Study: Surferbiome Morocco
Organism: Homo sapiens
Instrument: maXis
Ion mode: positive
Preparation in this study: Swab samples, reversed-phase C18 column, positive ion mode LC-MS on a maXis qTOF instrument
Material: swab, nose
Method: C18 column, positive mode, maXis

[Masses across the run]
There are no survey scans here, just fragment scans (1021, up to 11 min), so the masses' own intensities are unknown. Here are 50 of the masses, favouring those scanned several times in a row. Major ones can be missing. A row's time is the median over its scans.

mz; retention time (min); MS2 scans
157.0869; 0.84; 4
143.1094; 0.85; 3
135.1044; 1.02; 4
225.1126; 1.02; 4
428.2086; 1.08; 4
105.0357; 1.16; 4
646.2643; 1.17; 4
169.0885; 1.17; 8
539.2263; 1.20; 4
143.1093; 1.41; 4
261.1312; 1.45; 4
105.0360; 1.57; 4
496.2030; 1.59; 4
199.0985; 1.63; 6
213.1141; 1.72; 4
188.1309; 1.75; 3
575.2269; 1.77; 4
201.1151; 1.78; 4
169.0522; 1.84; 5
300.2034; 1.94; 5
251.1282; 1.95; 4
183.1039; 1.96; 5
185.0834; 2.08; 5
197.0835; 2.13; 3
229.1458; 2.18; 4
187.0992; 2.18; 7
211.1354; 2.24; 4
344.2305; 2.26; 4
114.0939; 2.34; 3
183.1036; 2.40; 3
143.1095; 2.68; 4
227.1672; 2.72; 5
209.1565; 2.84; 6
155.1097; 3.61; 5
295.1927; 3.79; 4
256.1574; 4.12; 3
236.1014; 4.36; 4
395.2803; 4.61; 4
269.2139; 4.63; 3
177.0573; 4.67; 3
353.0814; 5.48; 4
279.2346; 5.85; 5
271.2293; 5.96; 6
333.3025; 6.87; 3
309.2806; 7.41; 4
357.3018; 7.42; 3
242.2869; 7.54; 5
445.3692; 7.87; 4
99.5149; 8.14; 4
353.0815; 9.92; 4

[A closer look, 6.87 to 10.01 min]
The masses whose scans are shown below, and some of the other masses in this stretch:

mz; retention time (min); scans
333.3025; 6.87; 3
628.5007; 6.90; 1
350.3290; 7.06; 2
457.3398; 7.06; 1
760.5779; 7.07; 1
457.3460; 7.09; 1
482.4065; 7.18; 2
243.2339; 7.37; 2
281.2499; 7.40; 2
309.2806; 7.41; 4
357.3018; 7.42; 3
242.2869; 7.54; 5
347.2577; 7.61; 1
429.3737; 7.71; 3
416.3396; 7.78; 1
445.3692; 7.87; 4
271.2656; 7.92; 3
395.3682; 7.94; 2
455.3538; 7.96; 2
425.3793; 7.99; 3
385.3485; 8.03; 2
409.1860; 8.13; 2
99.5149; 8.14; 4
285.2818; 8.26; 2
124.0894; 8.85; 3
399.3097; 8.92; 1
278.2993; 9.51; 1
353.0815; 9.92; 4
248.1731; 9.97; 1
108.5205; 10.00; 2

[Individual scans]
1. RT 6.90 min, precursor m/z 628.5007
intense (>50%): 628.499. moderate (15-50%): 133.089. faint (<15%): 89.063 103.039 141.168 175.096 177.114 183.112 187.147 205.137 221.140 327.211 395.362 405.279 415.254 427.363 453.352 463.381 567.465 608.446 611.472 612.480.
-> Neutral losses: NH3 to 611.472. Fragments with one fitting formula: 103.039 C4H7O3+.

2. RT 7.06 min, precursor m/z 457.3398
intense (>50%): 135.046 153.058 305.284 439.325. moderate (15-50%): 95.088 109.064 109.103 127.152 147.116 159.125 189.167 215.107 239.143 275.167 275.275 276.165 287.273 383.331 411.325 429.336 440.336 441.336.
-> Fragments with one fitting formula: 109.103 C8H13+, 95.088 C7H11+.

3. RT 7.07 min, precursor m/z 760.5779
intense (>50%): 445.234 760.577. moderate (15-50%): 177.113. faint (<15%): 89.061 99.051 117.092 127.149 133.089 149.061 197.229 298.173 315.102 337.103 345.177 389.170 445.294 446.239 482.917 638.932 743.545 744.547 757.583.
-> Fragments with one fitting formula: 127.149 C9H19+, 89.061 C4H9O2+.

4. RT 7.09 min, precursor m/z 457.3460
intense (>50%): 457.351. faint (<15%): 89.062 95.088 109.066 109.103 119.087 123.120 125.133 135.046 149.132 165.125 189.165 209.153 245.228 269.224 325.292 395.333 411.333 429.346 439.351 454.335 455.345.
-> Fragments with one fitting formula: 125.133 C9H17+, 123.120 C9H15+, 119.087 C9H11+, 109.103 C8H13+, 95.088 C7H11+.

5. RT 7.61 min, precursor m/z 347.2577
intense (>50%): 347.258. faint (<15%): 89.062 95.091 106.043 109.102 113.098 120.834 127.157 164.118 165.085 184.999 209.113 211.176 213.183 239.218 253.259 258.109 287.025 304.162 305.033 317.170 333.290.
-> Tentative composition C20H36NaO3+. This ion alone may not settle the call.

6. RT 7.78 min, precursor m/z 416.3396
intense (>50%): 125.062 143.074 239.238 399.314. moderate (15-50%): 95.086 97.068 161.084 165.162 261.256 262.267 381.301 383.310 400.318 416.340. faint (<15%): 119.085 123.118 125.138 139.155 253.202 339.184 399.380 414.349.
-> Tentative composition C23H46NO5+. Estimated probability 0.59.
Peak assignments:
95.086 C7H11+
123.118 C9H15+
125.062 C7H9O2+
239.238 C16H31O+
381.301 C23H41O4+
399.314 C23H43O5+
416.340 C23H46NO5+ precursor

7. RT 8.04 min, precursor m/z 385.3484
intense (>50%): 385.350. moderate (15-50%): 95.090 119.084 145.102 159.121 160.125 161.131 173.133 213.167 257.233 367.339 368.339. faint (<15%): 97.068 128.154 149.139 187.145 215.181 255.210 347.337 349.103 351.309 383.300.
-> Ion formula C27H45O+; adduct and structure open.

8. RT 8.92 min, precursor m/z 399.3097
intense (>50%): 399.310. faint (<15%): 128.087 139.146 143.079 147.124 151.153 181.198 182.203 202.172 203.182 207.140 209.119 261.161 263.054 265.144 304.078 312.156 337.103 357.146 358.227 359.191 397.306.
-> Unknown.

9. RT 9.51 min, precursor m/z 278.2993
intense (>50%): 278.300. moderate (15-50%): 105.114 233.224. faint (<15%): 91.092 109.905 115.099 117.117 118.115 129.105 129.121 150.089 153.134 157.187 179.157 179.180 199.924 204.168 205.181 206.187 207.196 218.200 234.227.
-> No annotation.

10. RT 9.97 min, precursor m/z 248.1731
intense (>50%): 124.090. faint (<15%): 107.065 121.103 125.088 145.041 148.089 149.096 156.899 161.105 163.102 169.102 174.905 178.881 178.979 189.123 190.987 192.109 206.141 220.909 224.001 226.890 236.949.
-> Neutral losses: C4H8 to 192.109. Fragments with one fitting formula: 121.103 C9H13+.

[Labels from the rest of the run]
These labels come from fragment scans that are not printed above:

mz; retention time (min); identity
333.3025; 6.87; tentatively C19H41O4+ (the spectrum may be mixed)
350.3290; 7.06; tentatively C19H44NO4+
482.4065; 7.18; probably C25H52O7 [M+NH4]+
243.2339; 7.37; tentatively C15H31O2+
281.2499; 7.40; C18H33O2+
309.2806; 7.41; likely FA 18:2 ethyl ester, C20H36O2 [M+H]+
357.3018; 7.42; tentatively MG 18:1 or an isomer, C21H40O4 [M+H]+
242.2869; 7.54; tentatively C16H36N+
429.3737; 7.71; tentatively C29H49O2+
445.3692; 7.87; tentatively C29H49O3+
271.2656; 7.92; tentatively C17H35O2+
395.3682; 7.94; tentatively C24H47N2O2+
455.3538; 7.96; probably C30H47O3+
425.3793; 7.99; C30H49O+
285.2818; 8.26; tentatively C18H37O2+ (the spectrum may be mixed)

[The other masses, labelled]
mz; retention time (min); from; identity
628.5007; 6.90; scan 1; not assigned
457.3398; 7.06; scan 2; not assigned
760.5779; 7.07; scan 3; not assigned
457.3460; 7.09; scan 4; not assigned
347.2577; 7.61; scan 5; tentatively C20H36NaO3+
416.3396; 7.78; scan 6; tentatively C23H46NO5+
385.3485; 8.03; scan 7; probably C27H45O+
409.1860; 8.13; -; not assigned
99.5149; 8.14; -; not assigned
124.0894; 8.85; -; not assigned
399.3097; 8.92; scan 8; not assigned
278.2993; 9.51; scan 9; not assigned
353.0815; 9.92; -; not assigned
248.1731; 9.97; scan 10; not assigned
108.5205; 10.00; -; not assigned